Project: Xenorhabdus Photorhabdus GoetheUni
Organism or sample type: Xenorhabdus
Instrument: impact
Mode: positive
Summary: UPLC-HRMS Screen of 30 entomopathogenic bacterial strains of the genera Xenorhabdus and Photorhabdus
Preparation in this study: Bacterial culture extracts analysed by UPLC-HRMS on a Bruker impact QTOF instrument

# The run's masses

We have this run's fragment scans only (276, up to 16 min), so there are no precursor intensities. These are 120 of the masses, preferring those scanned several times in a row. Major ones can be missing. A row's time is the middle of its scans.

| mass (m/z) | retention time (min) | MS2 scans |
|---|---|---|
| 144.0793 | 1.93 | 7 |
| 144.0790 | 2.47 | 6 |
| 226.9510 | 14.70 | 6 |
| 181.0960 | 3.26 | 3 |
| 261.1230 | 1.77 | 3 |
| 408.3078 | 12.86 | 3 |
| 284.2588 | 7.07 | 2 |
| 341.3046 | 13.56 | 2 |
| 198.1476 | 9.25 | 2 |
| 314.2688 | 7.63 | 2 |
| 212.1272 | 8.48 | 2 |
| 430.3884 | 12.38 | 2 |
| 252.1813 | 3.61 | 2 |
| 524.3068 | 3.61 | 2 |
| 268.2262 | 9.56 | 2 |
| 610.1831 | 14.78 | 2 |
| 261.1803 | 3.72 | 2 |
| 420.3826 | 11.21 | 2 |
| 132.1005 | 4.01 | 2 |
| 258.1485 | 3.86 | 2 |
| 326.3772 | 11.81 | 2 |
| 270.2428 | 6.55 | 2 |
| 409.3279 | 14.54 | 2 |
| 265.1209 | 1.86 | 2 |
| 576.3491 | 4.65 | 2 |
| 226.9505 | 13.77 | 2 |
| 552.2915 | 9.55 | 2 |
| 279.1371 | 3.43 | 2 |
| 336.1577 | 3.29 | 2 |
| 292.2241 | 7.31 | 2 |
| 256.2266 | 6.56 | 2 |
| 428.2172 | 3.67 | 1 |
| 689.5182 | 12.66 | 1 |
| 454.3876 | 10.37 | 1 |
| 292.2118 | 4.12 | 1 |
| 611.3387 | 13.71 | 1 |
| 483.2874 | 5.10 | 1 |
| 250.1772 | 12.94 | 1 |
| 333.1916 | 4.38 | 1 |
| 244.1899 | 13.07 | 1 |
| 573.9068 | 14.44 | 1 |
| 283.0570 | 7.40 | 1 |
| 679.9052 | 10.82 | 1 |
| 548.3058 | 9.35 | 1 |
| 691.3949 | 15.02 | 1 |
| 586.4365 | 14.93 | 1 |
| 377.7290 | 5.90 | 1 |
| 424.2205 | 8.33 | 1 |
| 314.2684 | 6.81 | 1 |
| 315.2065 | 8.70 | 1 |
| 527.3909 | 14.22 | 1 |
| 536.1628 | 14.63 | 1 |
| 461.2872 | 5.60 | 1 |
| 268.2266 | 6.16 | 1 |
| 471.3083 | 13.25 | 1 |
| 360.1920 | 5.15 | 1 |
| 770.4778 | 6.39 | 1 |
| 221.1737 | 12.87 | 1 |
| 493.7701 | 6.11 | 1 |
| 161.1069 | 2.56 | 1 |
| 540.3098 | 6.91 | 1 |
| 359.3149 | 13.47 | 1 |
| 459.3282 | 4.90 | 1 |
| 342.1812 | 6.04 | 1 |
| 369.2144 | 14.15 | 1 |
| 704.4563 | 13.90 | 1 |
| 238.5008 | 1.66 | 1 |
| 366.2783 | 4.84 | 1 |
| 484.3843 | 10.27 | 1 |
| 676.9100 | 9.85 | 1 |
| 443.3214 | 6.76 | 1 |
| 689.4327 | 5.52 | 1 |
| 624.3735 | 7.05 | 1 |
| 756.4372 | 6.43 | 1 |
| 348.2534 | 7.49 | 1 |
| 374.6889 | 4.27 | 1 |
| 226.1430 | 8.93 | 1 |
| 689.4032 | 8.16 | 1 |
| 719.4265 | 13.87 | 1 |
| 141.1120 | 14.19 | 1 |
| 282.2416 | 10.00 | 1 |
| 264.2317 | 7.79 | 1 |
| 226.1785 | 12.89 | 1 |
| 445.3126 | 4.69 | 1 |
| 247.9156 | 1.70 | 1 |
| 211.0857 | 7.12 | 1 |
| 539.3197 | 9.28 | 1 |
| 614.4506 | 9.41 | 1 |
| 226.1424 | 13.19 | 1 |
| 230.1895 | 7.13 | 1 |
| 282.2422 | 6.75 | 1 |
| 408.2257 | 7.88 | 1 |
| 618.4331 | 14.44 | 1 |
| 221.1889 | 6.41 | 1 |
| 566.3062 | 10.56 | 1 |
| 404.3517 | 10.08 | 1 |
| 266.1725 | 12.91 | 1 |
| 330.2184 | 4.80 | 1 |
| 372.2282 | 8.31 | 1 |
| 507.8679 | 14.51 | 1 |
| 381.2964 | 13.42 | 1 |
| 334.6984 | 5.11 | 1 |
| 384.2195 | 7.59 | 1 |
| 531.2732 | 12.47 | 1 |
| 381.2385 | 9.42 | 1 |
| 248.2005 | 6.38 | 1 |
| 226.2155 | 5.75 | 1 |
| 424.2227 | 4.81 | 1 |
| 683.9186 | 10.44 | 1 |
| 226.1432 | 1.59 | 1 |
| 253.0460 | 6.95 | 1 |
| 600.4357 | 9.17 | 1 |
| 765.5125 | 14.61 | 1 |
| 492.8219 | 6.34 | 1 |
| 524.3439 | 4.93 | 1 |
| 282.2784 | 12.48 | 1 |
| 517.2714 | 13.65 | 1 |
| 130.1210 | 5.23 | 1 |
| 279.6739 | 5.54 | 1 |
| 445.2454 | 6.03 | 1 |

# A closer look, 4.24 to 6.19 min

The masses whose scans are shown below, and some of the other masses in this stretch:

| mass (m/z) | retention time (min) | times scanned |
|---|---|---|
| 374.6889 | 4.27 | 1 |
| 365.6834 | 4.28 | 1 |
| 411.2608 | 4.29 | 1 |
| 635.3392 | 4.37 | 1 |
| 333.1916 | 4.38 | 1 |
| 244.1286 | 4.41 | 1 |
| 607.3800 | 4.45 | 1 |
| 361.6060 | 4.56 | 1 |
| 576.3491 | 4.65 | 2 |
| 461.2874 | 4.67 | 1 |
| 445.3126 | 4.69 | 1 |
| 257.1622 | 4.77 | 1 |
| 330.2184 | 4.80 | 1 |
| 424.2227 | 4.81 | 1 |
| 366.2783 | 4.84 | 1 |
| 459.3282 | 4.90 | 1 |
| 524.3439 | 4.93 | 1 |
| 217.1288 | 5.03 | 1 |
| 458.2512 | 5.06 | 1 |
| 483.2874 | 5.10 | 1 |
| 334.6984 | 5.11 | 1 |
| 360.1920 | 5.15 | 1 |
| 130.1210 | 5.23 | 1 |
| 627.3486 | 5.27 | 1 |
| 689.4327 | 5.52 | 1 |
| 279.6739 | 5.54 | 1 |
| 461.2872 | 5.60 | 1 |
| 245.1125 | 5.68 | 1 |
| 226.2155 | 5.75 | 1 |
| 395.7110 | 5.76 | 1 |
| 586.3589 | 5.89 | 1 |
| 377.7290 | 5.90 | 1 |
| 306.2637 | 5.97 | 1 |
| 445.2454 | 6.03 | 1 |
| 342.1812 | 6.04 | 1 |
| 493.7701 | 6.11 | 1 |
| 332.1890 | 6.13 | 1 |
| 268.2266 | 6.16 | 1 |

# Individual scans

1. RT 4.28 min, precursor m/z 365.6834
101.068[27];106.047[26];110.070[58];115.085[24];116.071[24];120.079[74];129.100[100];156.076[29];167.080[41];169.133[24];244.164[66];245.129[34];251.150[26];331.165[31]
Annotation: Small ions: 116.071 C5H10NO2+, 115.085 C5H11N2O+, 106.047 C3H8NO3+, 101.068 C4H9N2O+.

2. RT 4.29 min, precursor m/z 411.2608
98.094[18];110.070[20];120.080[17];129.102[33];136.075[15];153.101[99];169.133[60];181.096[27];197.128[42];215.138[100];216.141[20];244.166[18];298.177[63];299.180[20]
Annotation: Ion formula probably C20H35N4O5+.
Fragment ions:
  298.177: C19H24NO2+
  215.138: C10H19N2O3+ loss of C10H16N2O2
  197.128: C10H17N2O2+
  181.096: C9H13N2O2+
  169.133: C9H17N2O+
  153.101: C8H13N2O+
  136.075: C8H10NO+
  129.102: C6H13N2O+
  120.080: C8H10N+
  110.070: C5H8N3+
  98.094: C6H12N+

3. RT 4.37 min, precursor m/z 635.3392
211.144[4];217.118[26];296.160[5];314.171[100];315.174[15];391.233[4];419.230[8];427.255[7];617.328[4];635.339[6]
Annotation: Ion C30H47N6O9+, likely [M+H]+ of C30H46N6O9; structure open.
Fragment ions:
  635.339: C30H47N6O9+ (precursor)
  617.328: C30H45N6O8+ loss of H2O
Candidates for C30H46N6O9 [M+H]+, with the chance of each:
  CC(C)CC(NC(=O)C1CCCN1C(=O)C1CCC(=O)N1)C(=O)N1CCCC1C(=O)N1CCCC1C(=O)NC(C(=O)O)C(C)O (in silico), p=0.13
  CCC(C)C(NC(=O)C1CCCN1C(=O)C1CCC(=O)N1)C(=O)N1CCCC1C(=O)N1CCCC1C(=O)NC(C(=O)O)C(C)O (in silico), p=0.03
  not listed, p=0.84

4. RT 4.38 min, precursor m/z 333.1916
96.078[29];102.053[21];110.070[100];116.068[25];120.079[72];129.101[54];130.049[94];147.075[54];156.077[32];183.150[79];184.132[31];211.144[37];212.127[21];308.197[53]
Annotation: Small ions: 116.068 C5H10NO2+, 102.053 C4H8NO2+.

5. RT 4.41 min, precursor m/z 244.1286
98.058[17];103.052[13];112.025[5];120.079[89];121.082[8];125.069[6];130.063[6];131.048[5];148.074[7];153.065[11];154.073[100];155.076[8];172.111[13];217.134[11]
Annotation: Formula candidates: C10H18N3O4+, score 0.39. Precursor loses C3H9NO2 to 153.065.

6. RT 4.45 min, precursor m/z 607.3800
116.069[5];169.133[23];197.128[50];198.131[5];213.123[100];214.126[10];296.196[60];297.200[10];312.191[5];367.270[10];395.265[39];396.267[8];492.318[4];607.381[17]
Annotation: Tentatively CC(C)C(NC(=O)C1CCCN1)C(=O)NC(C(=O)NC(C(=O)N1CCCC1C(=O)N1CCCC1C(=O)O)C(C)C)C(C)C or a related isomer (C30H50N6O7, [M+H]+).
Fragment ions:
  607.381: C30H51N6O7+ (precursor)
  197.128: C10H17N2O2+
  169.133: C9H17N2O+
  116.069: C5H10NO2+

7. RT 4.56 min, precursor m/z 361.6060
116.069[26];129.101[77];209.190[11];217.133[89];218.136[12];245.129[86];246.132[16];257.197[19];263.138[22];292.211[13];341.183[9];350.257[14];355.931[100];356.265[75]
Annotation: Small ions: 116.069 C5H10NO2+.

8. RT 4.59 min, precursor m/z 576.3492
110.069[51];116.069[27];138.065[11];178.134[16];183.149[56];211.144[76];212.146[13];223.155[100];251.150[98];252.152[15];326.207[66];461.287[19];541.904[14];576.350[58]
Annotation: Ion C28H46N7O6+, likely [M+H]+ of C28H45N7O6; structure open. Class: Polypeptides.
Fragment ions:
  576.350: C28H46N7O6+ (precursor)
  183.149: C10H19N2O+
  138.065: C6H8N3O+
  116.069: C5H10NO2+
  110.069: C5H8N3+
Candidates for C28H45N7O6 [M+H]+, with the chance of each:
  CC(C)CC(NC(=O)C1CCCN1C(=O)C(CC(C)C)NC(=O)C(N)Cc1cnc[nH]1)C(=O)N1CCCC1C(=O)O, p=0.13
  CCC(C)C(NC(=O)C1CCCN1C(=O)C(NC(=O)C(N)Cc1cnc[nH]1)C(C)CC)C(=O)N1CCCC1C(=O)O (in silico), p=0.04
  CCC(C)C(NC(=O)C(N)Cc1cnc[nH]1)C(=O)N1CCCC1C(=O)NC(CC(C)C)C(=O)N1CCCC1C(=O)O (in silico), p=0.03
  not listed, p=0.80

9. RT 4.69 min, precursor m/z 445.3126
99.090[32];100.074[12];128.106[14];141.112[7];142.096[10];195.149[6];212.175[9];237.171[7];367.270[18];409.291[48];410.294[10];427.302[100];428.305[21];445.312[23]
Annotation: Ion formula probably C20H41N6O5+. This ion alone may not settle the call.
Fragment ions:
  445.312: C20H41N6O5+ (precursor)
  427.302: C20H39N6O4+ loss of H2O
  409.291: C20H37N6O3+ loss of 2 H2O
  367.270: C19H35N4O3+ loss of CH6N2O2
  237.171: C12H21N4O+
  195.149: C11H19N2O+
  142.096: C6H12N3O+
  141.112: C6H13N4+
  128.106: C7H14NO+
  100.074: C5H10NO+
  99.090: C5H11N2+

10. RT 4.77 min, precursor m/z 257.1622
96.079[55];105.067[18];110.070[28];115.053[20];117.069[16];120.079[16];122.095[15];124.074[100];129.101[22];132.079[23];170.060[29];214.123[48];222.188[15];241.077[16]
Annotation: Formula candidates: C16H21N2O+, score 0.32.

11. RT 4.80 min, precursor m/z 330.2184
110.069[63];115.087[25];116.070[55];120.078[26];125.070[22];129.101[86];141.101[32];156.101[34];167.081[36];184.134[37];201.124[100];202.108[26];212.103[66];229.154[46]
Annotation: Small ions: 116.070 C5H10NO2+, 115.087 C5H11N2O+.

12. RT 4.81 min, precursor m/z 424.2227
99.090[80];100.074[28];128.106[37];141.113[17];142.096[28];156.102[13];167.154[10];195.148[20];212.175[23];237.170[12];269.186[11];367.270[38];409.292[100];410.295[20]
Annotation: Small ions: 167.154 C10H19N2+, 99.090 C5H11N2+.

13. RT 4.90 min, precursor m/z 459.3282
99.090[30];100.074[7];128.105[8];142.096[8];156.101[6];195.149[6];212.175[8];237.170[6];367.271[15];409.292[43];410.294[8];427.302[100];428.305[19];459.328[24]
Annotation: Formula candidates: C21H43N6O5+, score 0.13. Precursor loses CH4O to 427.302. Small ions: 99.090 C5H11N2+.

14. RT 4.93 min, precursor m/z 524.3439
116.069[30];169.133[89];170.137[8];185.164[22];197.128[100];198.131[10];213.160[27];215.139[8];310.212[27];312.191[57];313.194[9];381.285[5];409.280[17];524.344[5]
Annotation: Ion C26H46N5O6+, likely [M+H]+ of C26H45N5O6; structure open.
Fragment ions:
  524.344: C26H46N5O6+ (precursor)
  312.191: C15H26N3O4+
  310.212: C16H28N3O3+
  197.128: C10H17N2O2+
  185.164: C10H21N2O+
  169.133: C9H17N2O+
  116.069: C5H10NO2+
Candidates for C26H45N5O6 [M+H]+, with the chance of each:
  CC(C)CC(NC(=O)C(N)C(C)C)C(=O)N1CCCC1C(=O)NC(C(=O)N1CCCC1C(=O)O)C(C)C, p=0.45
  CCC(C)C(NC(=O)C(N)C(C)C)C(=O)N1CCCC1C(=O)NC(C(=O)N1CCCC1C(=O)O)C(C)C (in silico), p=0.05
  not listed, p=0.50

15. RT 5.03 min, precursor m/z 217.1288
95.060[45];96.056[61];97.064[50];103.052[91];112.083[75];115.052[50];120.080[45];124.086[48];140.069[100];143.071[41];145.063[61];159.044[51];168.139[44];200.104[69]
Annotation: Small ions: 95.060 C5H7N2+.

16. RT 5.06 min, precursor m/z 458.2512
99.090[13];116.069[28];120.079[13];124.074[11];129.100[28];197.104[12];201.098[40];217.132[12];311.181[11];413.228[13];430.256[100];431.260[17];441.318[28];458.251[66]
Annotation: Ion formula probably C22H32N7O4+. A better scan would help confirm this.
Fragment ions:
  458.251: C22H32N7O4+ (precursor)
  430.256: C21H32N7O3+ loss of CO
  413.228: C21H29N6O3+ loss of CH3NO
  217.132: C13H17N2O+
  197.104: C13H13N2+
  129.100: C6H13N2O+
  124.074: C7H10NO+
  120.079: C8H10N+
  116.069: C5H10NO2+
  99.090: C5H11N2+

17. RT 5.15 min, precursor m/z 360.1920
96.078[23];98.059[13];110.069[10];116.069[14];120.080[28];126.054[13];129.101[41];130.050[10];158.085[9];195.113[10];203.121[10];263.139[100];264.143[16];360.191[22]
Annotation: Ion formula probably C19H26N3O4+. A better scan would help confirm this.
Fragment ions:
  360.191: C19H26N3O4+ (precursor)
  195.113: C15H15+ loss of C4H11N3O4
  130.050: C5H8NO3+
  129.101: C6H13N2O+
  126.054: C6H8NO2+
  120.080: C8H10N+
  116.069: C5H10NO2+
  110.069: C5H8N3+
  98.059: C5H8NO+
  96.078: C6H10N+
Candidates for C19H25N3O4 [M+H]+, with the chance of each:
  Pro-Pro-Phe, O=C(O)C(Cc1ccccc1)NC(=O)C1CCCN1C(=O)C1CCCN1, p=0.25
  Pro-Phe-Pro, O=C(NC(Cc1ccccc1)C(=O)N1CCCC1C(=O)O)C1CCCN1, p=0.06
  Phe-Pro-Pro, NC(Cc1ccccc1)C(=O)N1CCCC1C(=O)N1CCCC1C(=O)O, p=0.04
  not listed, p=0.65

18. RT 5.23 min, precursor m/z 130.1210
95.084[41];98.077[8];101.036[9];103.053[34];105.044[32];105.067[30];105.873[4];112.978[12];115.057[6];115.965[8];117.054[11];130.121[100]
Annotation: Ion formula probably C7H16NO+. A better scan would help confirm this.

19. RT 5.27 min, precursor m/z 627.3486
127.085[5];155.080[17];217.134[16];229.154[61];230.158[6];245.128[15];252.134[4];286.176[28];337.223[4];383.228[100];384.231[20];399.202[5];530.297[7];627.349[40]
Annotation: [M+H]+ of C32H46N6O7; probably Isoleucine, L-prolyl-phenylalanyl-prolylglycyl-prolyl-, CCC(C)C(NC(=O)C1CCCN1C(=O)CNC(=O)C1CCCN1C(=O)C(Cc1ccccc1)NC(=O)C1CCCN1)C(=O)O or a near isomer.
Fragment ions:
  627.349: C32H47N6O7+ (precursor)
  530.297: C27H40N5O6+ loss of C5H7NO
  399.202: C21H27N4O4+
  217.134: C13H17N2O+
  155.080: C7H11N2O2+
  127.085: C6H11N2O+

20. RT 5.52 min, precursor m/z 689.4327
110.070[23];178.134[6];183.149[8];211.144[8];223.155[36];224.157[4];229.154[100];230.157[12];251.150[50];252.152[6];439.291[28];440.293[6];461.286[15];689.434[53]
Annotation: Tentatively CC(C)CC(NC(=O)C1CCCN1C(=O)C(CC(C)C)NC(=O)C1CCCN1C(=O)C(CC(C)C)NC(=O)C(N)Cc1cnc[nH]1)C(=O)O or a related isomer (C34H56N8O7, [M+H]+).
Fragment ions:
  689.434: C34H57N8O7+ (precursor)
  183.149: C10H19N2O+
  110.070: C5H8N3+
Candidates for C34H56N8O7 [M+H]+, with the chance of each:
  CC(C)CC(NC(=O)C1CCCN1C(=O)C(CC(C)C)NC(=O)C1CCCN1C(=O)C(CC(C)C)NC(=O)C(N)Cc1cnc[nH]1)C(=O)O, p=0.31
  CC(C)CC(N)C(=O)NC(Cc1cnc[nH]1)C(=O)NC(CC(C)C)C(=O)N1CCCC1C(=O)NC(CC(C)C)C(=O)N1CCCC1C(=O)O, p=0.04
  not listed, p=0.65

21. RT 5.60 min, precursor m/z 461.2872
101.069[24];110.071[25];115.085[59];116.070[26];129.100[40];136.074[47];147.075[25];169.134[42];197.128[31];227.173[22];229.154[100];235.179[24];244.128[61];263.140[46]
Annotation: Small ions: 116.070 C5H10NO2+, 115.085 C5H11N2O+, 101.069 C4H9N2O+.

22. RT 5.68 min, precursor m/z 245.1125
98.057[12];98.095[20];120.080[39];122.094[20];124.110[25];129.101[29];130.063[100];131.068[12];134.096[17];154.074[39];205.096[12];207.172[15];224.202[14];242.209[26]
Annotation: Formula candidates: C10H17N2O5+, score 0.31. Small ions: 98.095 C6H12N+.

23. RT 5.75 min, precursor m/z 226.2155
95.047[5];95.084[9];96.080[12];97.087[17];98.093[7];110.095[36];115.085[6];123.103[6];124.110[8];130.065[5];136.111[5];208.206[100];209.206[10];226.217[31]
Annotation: Composition C14H28NO+; not identified further.
Fragment ions:
  226.217: C14H28NO+ (precursor)
  208.206: C14H26N+ loss of H2O
  124.110: C8H14N+ loss of C6H14O
  110.095: C7H12N+ loss of C7H16O
  96.080: C6H10N+ loss of C8H18O
  95.084: C7H11+ loss of C7H17NO
  95.047: C6H7O+

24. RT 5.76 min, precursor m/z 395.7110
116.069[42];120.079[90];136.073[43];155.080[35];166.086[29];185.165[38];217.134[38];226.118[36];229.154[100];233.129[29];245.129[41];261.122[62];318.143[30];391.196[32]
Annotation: Small ions: 116.069 C5H10NO2+.

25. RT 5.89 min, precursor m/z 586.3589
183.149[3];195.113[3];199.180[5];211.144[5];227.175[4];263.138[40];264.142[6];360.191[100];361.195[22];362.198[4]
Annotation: Tentatively CC(C)CC(N)C(=O)NC(CC(C)C)C(=O)N1CCCC1C(=O)N1CCCC1C(=O)NC(Cc1ccccc1)C(=O)O or a related isomer (C31H47N5O6, [M+H]+). Class: Polypeptides.
Fragment ions:
  360.191: C19H26N3O4+
  227.175: C12H23N2O2+
  211.144: C11H19N2O2+
  199.180: C11H23N2O+
Candidates for C31H47N5O6 [M+H]+, with the chance of each:
  CC(C)CC(N)C(=O)NC(CC(C)C)C(=O)N1CCCC1C(=O)N1CCCC1C(=O)NC(Cc1ccccc1)C(=O)O, p=0.18
  CCC(C)C(N)C(=O)NC(C(=O)N1CCCC1C(=O)N1CCCC1C(=O)NC(Cc1ccccc1)C(=O)O)C(C)CC (in silico), p=0.03
  not listed, p=0.79

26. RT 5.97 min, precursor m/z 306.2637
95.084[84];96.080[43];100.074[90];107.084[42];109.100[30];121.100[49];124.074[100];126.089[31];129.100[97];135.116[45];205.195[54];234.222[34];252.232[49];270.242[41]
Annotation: Ion formula probably C16H36NO4+. The call may need more than this one scan.
Fragment ions:
  270.242: C16H32NO2+ loss of 2 H2O
  252.232: C16H30NO+ loss of 3 H2O
  234.222: C16H28N+
  205.195: C15H25+
  135.116: C10H15+
  126.089: C7H12NO+
  124.074: C7H10NO+
  121.100: C9H13+
  109.100: C8H13+
  107.084: C8H11+
  100.074: C5H10NO+
  96.080: C6H10N+
  95.084: C7H11+
Candidates for C16H35NO4 [M+H]+, with the chance of each:
  2-[2-[2-(2-hydroxyethoxy)ethyl-octylamino]ethoxy]ethanol, CCCCCCCCN(CCOCCO)CCOCCO, p=0.35
  not listed, p=0.65

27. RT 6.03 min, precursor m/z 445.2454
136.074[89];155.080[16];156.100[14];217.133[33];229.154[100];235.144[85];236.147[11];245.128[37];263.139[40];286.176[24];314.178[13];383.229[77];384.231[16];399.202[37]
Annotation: Formula candidates: C28H33N2O3+, score 0.17. Precursor loses C2H6O to 399.202.

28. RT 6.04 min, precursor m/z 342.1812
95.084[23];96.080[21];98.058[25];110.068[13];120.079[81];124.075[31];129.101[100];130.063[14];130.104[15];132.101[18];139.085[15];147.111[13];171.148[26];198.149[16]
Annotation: Formula candidates: C19H24N3O3+, score 0.14.

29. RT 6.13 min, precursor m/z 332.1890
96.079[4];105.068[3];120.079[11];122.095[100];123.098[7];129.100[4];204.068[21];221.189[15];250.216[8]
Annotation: Formula candidates: C16H30NO4S+, score 0.16.

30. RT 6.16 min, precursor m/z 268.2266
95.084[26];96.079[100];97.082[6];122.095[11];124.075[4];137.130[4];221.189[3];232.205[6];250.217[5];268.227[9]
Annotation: Composition C16H30NO2+; not identified further.
Fragment ions:
  268.227: C16H30NO2+ (precursor)
  232.205: C16H26N+ loss of 2 H2O
  122.095: C8H12N+ loss of C8H18O2
  96.079: C6H10N+ loss of C10H20O2
  95.084: C7H11+ loss of C9H19NO2

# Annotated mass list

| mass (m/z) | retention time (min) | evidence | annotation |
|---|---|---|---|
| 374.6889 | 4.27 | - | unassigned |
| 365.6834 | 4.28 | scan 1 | unassigned |
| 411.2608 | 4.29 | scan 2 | tentatively C20H35N4O5+ |
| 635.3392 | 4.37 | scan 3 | probably C30H46N6O9 [M+H]+ |
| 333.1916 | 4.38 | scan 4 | unassigned |
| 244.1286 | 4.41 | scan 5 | unassigned |
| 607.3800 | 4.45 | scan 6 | tentatively CC(C)C(NC(=O)C1CCCN1)C(=O)NC(C(=O)NC(C(=O)N1CCCC1C(=O)N1CCCC1C(=O)O)C(C)C)C(C)C or an isomer, C30H50N6O7 [M+H]+ |
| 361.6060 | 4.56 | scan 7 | unassigned |
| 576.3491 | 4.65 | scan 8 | probably C28H45N7O6 [M+H]+ |
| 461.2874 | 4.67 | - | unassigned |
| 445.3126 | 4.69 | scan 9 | tentatively C20H41N6O5+ |
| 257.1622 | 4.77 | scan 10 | unassigned |
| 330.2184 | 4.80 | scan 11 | unassigned |
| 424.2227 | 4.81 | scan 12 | unassigned |
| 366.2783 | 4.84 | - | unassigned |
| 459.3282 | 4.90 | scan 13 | unassigned |
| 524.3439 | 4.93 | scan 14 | probably C26H45N5O6 [M+H]+ |
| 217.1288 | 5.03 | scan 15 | unassigned |
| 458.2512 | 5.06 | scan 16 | tentatively C22H32N7O4+ |
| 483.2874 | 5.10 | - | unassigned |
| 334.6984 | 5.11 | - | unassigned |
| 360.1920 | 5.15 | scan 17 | tentatively C19H26N3O4+ |
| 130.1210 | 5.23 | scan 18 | tentatively C7H16NO+ |
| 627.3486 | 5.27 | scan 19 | likely Isoleucine, L-prolyl-phenylalanyl-prolylglycyl-prolyl- or an isomer, C32H46N6O7 [M+H]+ |
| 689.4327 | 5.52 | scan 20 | tentatively CC(C)CC(NC(=O)C1CCCN1C(=O)C(CC(C)C)NC(=O)C1CCCN1C(=O)C(CC(C)C)NC(=O)C(N)Cc1cnc[nH]1)C(=O)O or an isomer, C34H56N8O7 [M+H]+ |
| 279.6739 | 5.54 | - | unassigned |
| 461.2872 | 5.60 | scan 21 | unassigned |
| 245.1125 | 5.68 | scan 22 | unassigned |
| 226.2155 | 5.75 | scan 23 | C14H28NO+ |
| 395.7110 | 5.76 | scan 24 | unassigned |
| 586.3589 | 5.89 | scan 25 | tentatively CC(C)CC(N)C(=O)NC(CC(C)C)C(=O)N1CCCC1C(=O)N1CCCC1C(=O)NC(Cc1ccccc1)C(=O)O or an isomer, C31H47N5O6 [M+H]+ |
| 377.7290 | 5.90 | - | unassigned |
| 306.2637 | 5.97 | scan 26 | tentatively C16H36NO4+ |
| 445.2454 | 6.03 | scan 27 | unassigned |
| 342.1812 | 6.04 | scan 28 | unassigned |
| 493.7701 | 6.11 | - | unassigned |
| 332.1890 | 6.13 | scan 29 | unassigned |
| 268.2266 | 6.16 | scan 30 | C16H30NO2+ |